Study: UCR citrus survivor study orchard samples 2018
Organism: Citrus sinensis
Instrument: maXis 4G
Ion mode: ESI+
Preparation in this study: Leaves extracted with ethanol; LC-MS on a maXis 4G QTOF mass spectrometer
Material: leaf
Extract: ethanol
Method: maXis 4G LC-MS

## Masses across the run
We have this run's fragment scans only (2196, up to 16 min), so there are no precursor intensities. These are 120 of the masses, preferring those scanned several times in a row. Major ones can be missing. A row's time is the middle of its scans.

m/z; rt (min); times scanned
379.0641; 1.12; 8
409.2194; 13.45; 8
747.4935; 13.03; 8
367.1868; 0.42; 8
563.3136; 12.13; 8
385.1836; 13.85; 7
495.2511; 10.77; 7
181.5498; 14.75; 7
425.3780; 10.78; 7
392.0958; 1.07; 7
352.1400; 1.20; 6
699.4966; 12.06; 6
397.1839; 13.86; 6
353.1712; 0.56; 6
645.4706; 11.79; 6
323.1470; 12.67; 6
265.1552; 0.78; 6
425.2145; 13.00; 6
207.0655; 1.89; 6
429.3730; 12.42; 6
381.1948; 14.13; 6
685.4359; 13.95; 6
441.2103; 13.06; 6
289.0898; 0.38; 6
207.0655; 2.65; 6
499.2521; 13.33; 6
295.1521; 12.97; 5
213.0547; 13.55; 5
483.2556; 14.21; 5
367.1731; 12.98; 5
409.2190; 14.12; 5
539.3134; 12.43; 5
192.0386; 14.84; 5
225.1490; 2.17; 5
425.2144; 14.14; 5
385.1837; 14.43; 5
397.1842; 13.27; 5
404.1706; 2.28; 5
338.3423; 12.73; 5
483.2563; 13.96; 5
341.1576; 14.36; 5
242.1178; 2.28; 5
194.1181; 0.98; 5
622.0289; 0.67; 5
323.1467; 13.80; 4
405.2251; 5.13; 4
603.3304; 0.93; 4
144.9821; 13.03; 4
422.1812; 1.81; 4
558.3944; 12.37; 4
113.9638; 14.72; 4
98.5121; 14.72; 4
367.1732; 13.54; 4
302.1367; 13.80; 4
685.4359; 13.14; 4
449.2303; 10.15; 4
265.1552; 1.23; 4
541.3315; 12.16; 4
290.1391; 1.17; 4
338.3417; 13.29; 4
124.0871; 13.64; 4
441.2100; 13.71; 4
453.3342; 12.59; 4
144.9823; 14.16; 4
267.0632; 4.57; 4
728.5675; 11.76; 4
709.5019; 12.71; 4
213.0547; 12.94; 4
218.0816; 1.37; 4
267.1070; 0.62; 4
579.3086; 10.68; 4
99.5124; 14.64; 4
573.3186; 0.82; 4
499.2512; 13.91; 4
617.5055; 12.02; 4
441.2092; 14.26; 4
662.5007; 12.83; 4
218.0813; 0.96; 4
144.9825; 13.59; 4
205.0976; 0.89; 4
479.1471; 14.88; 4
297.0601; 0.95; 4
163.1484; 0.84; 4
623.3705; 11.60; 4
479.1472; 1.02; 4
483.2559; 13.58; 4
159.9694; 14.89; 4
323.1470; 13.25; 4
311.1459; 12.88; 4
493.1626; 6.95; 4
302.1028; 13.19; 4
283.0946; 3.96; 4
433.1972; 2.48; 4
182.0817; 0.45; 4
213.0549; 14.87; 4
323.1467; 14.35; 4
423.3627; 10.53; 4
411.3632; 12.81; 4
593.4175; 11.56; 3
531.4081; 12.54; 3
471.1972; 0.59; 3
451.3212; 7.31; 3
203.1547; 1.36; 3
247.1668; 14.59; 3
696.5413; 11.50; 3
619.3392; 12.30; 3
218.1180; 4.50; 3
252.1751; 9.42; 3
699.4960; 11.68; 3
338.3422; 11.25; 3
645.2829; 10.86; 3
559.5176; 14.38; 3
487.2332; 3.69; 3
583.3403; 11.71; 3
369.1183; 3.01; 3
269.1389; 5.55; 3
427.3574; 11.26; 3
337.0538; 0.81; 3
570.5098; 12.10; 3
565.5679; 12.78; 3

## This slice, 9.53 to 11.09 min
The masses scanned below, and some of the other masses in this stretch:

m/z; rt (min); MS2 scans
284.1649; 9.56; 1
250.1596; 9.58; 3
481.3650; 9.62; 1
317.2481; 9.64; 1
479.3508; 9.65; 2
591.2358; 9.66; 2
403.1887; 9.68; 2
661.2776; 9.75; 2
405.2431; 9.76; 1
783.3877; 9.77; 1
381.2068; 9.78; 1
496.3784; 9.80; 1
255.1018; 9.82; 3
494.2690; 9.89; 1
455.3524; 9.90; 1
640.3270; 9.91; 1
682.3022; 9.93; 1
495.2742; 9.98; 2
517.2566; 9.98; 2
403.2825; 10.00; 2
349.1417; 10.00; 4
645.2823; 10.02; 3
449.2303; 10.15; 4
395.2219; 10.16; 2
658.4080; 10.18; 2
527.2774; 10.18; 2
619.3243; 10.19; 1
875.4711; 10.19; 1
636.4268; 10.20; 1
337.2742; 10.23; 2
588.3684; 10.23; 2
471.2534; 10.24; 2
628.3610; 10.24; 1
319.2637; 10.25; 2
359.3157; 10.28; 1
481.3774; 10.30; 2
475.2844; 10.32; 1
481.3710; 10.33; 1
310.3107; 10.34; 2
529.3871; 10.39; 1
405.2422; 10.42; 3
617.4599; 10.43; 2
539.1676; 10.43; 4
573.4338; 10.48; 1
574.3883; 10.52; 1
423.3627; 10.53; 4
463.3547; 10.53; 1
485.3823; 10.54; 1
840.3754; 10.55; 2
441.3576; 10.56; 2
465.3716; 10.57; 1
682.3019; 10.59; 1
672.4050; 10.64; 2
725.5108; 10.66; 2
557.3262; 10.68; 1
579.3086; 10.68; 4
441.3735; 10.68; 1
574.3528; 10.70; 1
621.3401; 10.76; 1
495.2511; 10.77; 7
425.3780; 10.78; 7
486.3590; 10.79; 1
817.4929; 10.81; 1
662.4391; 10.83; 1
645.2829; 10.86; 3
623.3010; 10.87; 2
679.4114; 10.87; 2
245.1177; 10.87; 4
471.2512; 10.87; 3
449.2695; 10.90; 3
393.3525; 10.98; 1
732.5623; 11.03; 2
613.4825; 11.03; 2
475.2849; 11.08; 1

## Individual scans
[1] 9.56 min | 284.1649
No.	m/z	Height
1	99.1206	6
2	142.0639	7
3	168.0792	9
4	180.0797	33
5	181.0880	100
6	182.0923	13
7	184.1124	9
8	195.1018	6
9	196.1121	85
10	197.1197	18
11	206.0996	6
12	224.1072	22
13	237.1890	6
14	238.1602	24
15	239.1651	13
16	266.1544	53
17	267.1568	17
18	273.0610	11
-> Likely formula C18H21NO2 ([M+H]+, ion C18H22NO2+).
Peak assignments: 266.1544 = C18H20NO+ (H2O lost) | 238.1602 = C17H20N+ (CH2O2 lost) | 224.1072 = C15H14NO+ (C3H8O lost) | 197.1197 = C14H15N+• | 196.1121 = C14H14N+ (C4H8O2 lost) | 184.1124 = C13H14N+ | 181.0880 = C13H11N+•

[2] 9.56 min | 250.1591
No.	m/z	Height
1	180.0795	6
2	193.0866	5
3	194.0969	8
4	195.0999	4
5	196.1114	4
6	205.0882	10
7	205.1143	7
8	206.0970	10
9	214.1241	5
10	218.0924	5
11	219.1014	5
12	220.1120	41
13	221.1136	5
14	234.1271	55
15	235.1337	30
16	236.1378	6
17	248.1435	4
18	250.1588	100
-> Likely formula C18H19N ([M+H]+, ion C18H20N+).
Peak assignments: 250.1588 = precursor | 234.1271 = C17H16N+ (CH4 lost) | 220.1120 = C16H14N+ (C2H6 lost) | 206.0970 = C15H12N+ (C3H8 lost) | 196.1114 = C14H14N+ (C4H6 lost) | 194.0969 = C14H12N+ (C4H8 lost)

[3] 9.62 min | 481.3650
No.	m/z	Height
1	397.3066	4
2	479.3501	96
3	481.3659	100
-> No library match. Tentative formulas, best first: C27H49N2O5+, score 0.41.

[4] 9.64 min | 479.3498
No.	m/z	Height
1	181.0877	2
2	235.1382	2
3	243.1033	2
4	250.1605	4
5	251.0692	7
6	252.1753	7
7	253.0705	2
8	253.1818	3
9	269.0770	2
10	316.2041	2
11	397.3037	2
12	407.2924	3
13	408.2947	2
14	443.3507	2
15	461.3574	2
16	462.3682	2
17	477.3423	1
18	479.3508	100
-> Ion formula probably C30H48NaO3+. A better scan would help confirm this.

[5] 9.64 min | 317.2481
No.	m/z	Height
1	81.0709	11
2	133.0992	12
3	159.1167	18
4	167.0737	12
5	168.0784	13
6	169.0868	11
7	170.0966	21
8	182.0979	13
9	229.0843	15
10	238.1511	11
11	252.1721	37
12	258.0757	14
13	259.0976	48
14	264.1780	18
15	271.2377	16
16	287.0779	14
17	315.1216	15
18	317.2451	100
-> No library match. Formula: undetermined. By mass alone: 159.1167 C12H15+.

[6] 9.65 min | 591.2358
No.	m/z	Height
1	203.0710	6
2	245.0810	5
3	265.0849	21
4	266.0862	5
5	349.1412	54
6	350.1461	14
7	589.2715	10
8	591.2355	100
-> Ion formula probably C35H36NaO7+.
Peak assignments: 591.2355 = precursor | 349.1412 = C20H22NaO4+ | 245.0810 = C14H13O4+ | 203.0710 = C12H11O3+

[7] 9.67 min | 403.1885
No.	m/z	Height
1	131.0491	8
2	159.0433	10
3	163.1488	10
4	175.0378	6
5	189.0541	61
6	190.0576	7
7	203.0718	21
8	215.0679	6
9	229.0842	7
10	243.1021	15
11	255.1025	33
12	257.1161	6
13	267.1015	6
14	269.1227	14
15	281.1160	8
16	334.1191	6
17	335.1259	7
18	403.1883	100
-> Ion formula probably C24H28NaO4+. This ion alone may not settle the call.
Peak assignments: 403.1883 = precursor | 335.1259 = C19H20NaO4+ (C5H8 lost) | 281.1160 = C16H18NaO3+ | 267.1015 = C17H15O3+ | 255.1025 = C16H15O3+ | 243.1021 = C15H15O3+ | 229.0842 = C12H14NaO3+ | 215.0679 = C11H12NaO3+ | 189.0541 = C11H9O3+ | 163.1488 = C12H19+ | 159.0433 = C10H7O2+ | 131.0491 = C9H7O+

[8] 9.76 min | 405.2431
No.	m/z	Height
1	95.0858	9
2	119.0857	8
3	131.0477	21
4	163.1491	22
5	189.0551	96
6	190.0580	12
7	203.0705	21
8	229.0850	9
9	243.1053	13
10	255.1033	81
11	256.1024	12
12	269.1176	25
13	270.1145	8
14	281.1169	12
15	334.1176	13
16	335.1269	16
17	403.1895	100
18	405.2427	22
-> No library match. Formula: undetermined. By mass alone: 119.0857 C9H11+, 95.0858 C7H11+.

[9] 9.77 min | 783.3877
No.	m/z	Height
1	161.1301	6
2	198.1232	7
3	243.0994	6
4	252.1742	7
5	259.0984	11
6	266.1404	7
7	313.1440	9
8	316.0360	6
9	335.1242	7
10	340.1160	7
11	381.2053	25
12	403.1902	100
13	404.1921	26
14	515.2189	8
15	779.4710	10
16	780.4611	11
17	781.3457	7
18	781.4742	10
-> Ion formula probably C48H56NaO8+.
Peak assignments: 515.2189 = C33H32NaO4+ | 403.1902 = C26H27O4+ | 313.1440 = C19H21O4+ | 243.0994 = C13H16NaO3+

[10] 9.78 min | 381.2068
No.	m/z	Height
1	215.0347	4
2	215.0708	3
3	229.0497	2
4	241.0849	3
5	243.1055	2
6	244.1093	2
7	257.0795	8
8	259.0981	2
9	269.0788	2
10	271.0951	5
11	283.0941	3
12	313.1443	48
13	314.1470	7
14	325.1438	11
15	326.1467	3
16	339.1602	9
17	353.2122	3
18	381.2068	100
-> Likely formula C24H28O4 ([M+H]+, ion C24H29O4+). Likely class: Coumarins and derivatives.
Chance of each structure for C24H28O4 [M+H]+: 48% Ponfolin, C=CC(C)(C)Oc1c2c(c(C(C)(C)C=C)c3oc(=O)ccc13)OC(C)(C)C=C2 | 6% Clausarin, C=CC(C)(C)c1cc2c(O)c3c(c(C(C)(C)C=C)c2oc1=O)OC(C)(C)C=C3 | 46% not listed
Peak assignments: 381.2068 = precursor | 353.2122 = C23H29O3+ (CO lost) | 339.1602 = C21H23O4+ (C3H6 lost) | 325.1438 = C20H21O4+ (C4H8 lost) | 313.1443 = C19H21O4+ (C5H8 lost) | 229.0497 = C13H9O4+ | 215.0708 = C13H11O3+ | 215.0347 = C12H7O4+

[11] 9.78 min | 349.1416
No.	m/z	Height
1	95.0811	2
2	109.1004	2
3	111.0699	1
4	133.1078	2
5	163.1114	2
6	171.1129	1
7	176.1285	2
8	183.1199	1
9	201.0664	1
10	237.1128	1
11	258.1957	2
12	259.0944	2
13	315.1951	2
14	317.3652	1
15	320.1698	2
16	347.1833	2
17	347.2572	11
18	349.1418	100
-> Ion formula probably C20H22NaO4+. A better scan would help confirm this.

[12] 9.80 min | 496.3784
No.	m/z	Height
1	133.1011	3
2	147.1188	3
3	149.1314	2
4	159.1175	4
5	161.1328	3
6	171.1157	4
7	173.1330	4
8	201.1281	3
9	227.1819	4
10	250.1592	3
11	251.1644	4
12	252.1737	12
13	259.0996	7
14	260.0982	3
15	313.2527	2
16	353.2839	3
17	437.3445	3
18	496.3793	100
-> Ion formula probably C32H50NO3+. A better scan would help confirm this.

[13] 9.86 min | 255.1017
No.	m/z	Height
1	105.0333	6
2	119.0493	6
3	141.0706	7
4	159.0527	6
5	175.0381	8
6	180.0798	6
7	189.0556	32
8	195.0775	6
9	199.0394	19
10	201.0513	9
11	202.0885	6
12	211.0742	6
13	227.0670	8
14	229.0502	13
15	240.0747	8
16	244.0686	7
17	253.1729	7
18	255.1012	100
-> Composition C16H15O3+; not identified further.

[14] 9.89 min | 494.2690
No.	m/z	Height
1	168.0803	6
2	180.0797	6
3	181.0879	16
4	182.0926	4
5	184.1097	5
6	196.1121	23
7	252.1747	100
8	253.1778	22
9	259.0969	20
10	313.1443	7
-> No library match. Tentative formulas, best first: C25H40N3O5S+, score 0.46.

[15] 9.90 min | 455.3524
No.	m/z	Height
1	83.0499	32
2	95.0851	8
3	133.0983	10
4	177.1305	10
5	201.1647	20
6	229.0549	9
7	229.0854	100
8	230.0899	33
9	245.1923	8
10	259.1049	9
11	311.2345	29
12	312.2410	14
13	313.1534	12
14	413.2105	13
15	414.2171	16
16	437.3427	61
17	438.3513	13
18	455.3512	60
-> Likely formula C30H46O3 ([M+H]+, ion C30H47O3+).
Peak assignments: 455.3512 = precursor | 438.3513 = C30H46O2+• | 437.3427 = C30H45O2+ (H2O lost) | 229.0854 = C14H13O3+ | 201.1647 = C15H21+ | 95.0851 = C7H11+ | 83.0499 = C5H7O+

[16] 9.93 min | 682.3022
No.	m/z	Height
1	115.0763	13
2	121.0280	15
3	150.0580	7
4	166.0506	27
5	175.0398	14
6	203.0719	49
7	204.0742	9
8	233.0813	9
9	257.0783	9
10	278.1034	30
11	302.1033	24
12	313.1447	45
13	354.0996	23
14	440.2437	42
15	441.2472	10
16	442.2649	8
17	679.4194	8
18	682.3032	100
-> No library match. Formula: undetermined.

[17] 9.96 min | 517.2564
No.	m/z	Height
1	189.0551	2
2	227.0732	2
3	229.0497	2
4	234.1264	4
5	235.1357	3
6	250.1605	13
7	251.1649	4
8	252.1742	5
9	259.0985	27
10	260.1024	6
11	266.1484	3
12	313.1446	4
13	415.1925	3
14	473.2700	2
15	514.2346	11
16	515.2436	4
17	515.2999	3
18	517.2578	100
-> Ion formula probably C30H38NaO6+. This ion alone may not settle the call.

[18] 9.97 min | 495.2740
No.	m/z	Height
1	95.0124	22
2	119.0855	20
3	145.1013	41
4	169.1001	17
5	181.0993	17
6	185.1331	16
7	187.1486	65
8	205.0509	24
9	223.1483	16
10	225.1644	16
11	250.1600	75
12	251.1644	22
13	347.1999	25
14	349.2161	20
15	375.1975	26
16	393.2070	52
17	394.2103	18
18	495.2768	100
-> Ion formula probably C30H39O6+.

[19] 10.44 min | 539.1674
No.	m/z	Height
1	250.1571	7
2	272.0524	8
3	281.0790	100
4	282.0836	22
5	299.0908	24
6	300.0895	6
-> Composition C30H28NaO8+; not identified further.
Peak assignments: 299.0908 = C17H15O5+ | 281.0790 = C15H14NaO4+

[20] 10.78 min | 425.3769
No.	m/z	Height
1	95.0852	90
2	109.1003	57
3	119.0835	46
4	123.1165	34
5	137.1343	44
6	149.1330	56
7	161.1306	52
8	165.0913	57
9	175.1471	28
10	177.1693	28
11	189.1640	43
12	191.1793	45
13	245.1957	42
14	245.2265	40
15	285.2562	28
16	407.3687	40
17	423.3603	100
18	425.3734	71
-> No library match. Formula: undetermined. By mass alone: 165.0913 C10H13O2+, 149.1330 C11H17+, 123.1165 C9H15+, 95.0852 C7H11+.

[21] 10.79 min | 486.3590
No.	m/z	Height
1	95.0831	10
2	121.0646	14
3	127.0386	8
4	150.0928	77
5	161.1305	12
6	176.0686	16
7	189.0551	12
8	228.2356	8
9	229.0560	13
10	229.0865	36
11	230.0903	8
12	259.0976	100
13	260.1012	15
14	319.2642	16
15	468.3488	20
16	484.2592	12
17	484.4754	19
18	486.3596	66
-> Ion formula probably C30H48NO4+.
Peak assignments: 486.3596 = precursor | 468.3488 = C30H46NO3+ (H2O lost) | 319.2642 = C21H35O2+ | 259.0976 = C15H15O4+ | 229.0865 = C14H13O3+ | 189.0551 = C11H9O3+ | 127.0386 = C6H7O3+ | 121.0646 = C8H9O+

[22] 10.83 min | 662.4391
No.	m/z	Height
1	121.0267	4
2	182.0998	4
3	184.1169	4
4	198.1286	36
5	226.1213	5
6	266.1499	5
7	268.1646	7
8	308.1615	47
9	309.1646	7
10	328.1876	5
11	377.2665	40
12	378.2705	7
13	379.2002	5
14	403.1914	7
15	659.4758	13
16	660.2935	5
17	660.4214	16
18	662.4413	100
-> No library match. Formula: undetermined.

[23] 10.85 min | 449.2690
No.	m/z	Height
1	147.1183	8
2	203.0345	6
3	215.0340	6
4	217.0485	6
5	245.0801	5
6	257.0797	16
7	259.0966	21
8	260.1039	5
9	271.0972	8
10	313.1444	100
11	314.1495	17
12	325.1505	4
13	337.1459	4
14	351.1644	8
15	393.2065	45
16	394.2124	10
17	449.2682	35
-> Ion formula probably C29H37O4+. A better scan would help confirm this.
Peak assignments: 449.2682 = precursor | 393.2065 = C25H29O4+ (C4H8 lost) | 313.1444 = C19H21O4+ | 271.0972 = C16H15O4+ | 259.0966 = C15H15O4+ | 245.0801 = C14H13O4+ | 215.0340 = C12H7O4+ | 203.0345 = C11H7O4+

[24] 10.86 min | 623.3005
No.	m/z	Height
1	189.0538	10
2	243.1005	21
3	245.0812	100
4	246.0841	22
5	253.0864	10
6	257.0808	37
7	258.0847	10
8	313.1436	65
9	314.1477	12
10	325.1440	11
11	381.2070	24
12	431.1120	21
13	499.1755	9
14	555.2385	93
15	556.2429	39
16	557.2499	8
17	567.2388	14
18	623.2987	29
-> Likely formula C39H42O7 ([M+H]+, ion C39H43O7+).
Peak assignments: 623.2987 = precursor | 567.2388 = C35H35O7+ (C4H8 lost) | 555.2385 = C34H35O7+ (C5H8 lost) | 499.1755 = C30H27O7+ | 431.1120 = C25H19O7+ | 381.2070 = C24H29O4+ | 325.1440 = C20H21O4+ | 313.1436 = C19H21O4+ | 257.0808 = C15H13O4+ | 253.0864 = C16H13O3+ | 245.0812 = C14H13O4+

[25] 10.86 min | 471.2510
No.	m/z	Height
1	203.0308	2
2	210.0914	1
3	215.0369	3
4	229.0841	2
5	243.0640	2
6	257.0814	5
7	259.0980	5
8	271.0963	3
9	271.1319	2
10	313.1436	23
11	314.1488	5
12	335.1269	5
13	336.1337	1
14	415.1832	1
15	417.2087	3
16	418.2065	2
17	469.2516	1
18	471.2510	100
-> Ion formula probably C29H36NaO4+. This ion alone may not settle the call.
Peak assignments: 471.2510 = precursor | 313.1436 = C19H21O4+ | 271.0963 = C16H15O4+ | 257.0814 = C15H13O4+ | 243.0640 = C12H12NaO4+ | 229.0841 = C12H14NaO3+ | 203.0308 = C9H8NaO4+

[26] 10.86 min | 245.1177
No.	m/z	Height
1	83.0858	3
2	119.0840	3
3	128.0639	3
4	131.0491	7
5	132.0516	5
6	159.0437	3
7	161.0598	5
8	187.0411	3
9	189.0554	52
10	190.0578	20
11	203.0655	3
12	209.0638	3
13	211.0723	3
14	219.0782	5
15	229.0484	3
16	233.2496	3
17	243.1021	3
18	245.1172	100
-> [M+H]+ of C15H16O3; a weak lead is Osthole, COc1ccc2ccc(=O)oc2c1CC=C(C)C or something close to it.
Chance of each structure for C15H16O3 [M+H]+: 34% Osthole, COc1ccc2ccc(=O)oc2c1CC=C(C)C | 6% 7-methoxy-8-(3-methylbut-3-enyl)chromen-2-one, C=C(C)CCc1c(OC)ccc2ccc(=O)oc12 | 5% 7-methoxy-8-pent-2-enylchromen-2-one, CCC=CCc1c(OC)ccc2ccc(=O)oc12 | 55% not listed
Peak assignments: 245.1172 = precursor | 189.0554 = C11H9O3+ (C4H8 lost) | 161.0598 = C10H9O2+ (C5H8O lost) | 159.0437 = C10H7O2+ (C5H10O lost) | 131.0491 = C9H7O+ | 83.0858 = C6H11+

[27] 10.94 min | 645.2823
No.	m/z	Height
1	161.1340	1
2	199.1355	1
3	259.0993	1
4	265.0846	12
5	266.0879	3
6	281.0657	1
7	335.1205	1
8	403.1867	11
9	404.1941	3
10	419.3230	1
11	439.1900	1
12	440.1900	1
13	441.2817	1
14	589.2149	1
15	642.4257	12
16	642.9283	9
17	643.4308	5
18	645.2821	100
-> Elutes with scan 24, and the two masses fit one molecule, C39H42O7, as [M+H]+ there and [M+Na]+ here. The ion is then C39H42NaO7+.

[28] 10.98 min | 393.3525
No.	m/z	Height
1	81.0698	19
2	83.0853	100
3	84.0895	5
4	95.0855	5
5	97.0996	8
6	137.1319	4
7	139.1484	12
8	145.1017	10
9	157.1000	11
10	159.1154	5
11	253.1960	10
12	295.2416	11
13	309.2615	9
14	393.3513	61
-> Ion formula probably C29H45+. This ion alone may not settle the call.
Peak assignments: 393.3513 = precursor | 295.2416 = C22H31+ (C7H14 lost) | 253.1960 = C19H25+ | 145.1017 = C11H13+ | 139.1484 = C10H19+ | 137.1319 = C10H17+ | 95.0855 = C7H11+ | 83.0853 = C6H11+ | 81.0698 = C6H9+

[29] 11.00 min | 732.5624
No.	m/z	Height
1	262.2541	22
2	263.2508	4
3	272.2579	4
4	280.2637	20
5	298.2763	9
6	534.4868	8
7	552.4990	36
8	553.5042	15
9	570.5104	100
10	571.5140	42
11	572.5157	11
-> Likely formula C40H77NO10 ([M+H]+, ion C40H78NO10+).
Peak assignments: 570.5104 = C34H68NO5+ | 552.4990 = C34H66NO4+ | 534.4868 = C34H64NO3+ | 280.2637 = C18H34NO+ | 272.2579 = C16H34NO2+ | 262.2541 = C18H32N+

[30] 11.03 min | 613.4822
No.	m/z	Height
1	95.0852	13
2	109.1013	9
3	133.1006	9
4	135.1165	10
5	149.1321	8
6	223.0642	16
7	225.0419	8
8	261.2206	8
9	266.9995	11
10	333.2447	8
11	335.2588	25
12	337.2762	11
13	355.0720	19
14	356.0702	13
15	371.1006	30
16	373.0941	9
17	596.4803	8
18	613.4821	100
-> Ion formula probably C39H65O5+.

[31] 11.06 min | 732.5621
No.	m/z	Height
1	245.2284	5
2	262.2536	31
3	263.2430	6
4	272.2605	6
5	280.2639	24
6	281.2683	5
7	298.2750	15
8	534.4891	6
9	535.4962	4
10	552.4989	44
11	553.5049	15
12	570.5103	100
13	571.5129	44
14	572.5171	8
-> Likely formula C40H77NO10 ([M+H]+, ion C40H78NO10+). Likely class: Sphingolipids.
Peak assignments: 570.5103 = C34H68NO5+ | 552.4989 = C34H66NO4+ | 534.4891 = C34H64NO3+ | 298.2750 = C18H36NO2+ | 280.2639 = C18H34NO+ | 262.2536 = C18H32N+

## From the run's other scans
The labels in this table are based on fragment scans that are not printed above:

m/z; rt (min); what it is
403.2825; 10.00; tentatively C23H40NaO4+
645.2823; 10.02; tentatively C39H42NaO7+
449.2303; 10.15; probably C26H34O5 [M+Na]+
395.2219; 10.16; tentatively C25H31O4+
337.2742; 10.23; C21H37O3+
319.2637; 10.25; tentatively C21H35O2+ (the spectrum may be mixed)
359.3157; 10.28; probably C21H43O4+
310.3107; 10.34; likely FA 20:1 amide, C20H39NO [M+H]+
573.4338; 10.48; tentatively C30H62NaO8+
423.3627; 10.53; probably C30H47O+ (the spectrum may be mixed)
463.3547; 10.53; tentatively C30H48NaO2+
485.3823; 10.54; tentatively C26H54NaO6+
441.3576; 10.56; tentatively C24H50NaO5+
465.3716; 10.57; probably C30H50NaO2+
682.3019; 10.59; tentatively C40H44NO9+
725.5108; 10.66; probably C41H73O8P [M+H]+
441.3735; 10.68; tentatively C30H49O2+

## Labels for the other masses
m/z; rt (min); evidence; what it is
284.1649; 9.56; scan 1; probably C18H21NO2 [M+H]+
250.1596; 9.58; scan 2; probably C18H19N [M+H]+
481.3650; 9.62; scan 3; unknown
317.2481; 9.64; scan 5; unknown
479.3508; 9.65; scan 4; tentatively C30H48NaO3+
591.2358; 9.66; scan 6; tentatively C35H36NaO7+
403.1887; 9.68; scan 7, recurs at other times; tentatively C24H28NaO4+ (perhaps background, or a peak's tail)
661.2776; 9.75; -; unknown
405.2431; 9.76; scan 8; unknown
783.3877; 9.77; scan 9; tentatively C48H56NaO8+
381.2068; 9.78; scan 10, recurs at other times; probably C24H28O4 [M+H]+ (perhaps background, or a peak's tail)
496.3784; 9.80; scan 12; tentatively C32H50NO3+
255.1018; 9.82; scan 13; probably C16H15O3+
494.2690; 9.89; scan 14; unknown
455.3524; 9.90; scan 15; probably C30H46O3 [M+H]+
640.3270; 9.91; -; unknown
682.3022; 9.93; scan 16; unknown
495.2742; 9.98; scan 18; tentatively C30H39O6+
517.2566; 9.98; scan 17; tentatively C30H38NaO6+
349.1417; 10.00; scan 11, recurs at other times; tentatively C20H22NaO4+ (perhaps background, or a peak's tail)
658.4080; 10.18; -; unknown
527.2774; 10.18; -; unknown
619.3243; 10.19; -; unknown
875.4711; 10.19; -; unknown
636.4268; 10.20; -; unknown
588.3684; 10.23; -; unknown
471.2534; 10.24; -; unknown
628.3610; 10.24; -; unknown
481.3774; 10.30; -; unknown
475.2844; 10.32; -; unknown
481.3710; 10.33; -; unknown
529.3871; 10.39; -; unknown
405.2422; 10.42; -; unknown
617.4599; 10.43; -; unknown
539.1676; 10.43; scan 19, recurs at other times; C30H28NaO8+ (perhaps background, or a peak's tail)
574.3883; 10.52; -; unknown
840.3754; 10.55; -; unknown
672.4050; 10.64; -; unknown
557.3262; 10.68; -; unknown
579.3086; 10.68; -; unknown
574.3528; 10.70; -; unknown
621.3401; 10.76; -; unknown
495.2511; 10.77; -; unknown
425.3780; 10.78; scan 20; unknown
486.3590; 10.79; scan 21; tentatively C30H48NO4+
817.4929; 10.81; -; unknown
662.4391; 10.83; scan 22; unknown
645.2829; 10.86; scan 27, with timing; probably [M+Na]+ of the molecule that gives 623.3010 (C39H42O7)
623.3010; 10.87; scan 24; probably C39H42O7 [M+H]+
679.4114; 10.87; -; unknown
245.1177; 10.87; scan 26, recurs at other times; tentatively Osthole or an isomer, C15H16O3 [M+H]+ (perhaps background, or a peak's tail)
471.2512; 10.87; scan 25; tentatively C29H36NaO4+
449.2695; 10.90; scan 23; tentatively C29H37O4+
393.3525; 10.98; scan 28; tentatively C29H45+
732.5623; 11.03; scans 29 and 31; probably C40H77NO10 [M+H]+
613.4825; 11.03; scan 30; tentatively C39H65O5+
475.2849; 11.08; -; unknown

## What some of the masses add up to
- At 10.87 min, 2 masses probably come from one molecule, C39H42O7: 623.3010 [M+H]+ and 645.2829 [M+Na]+.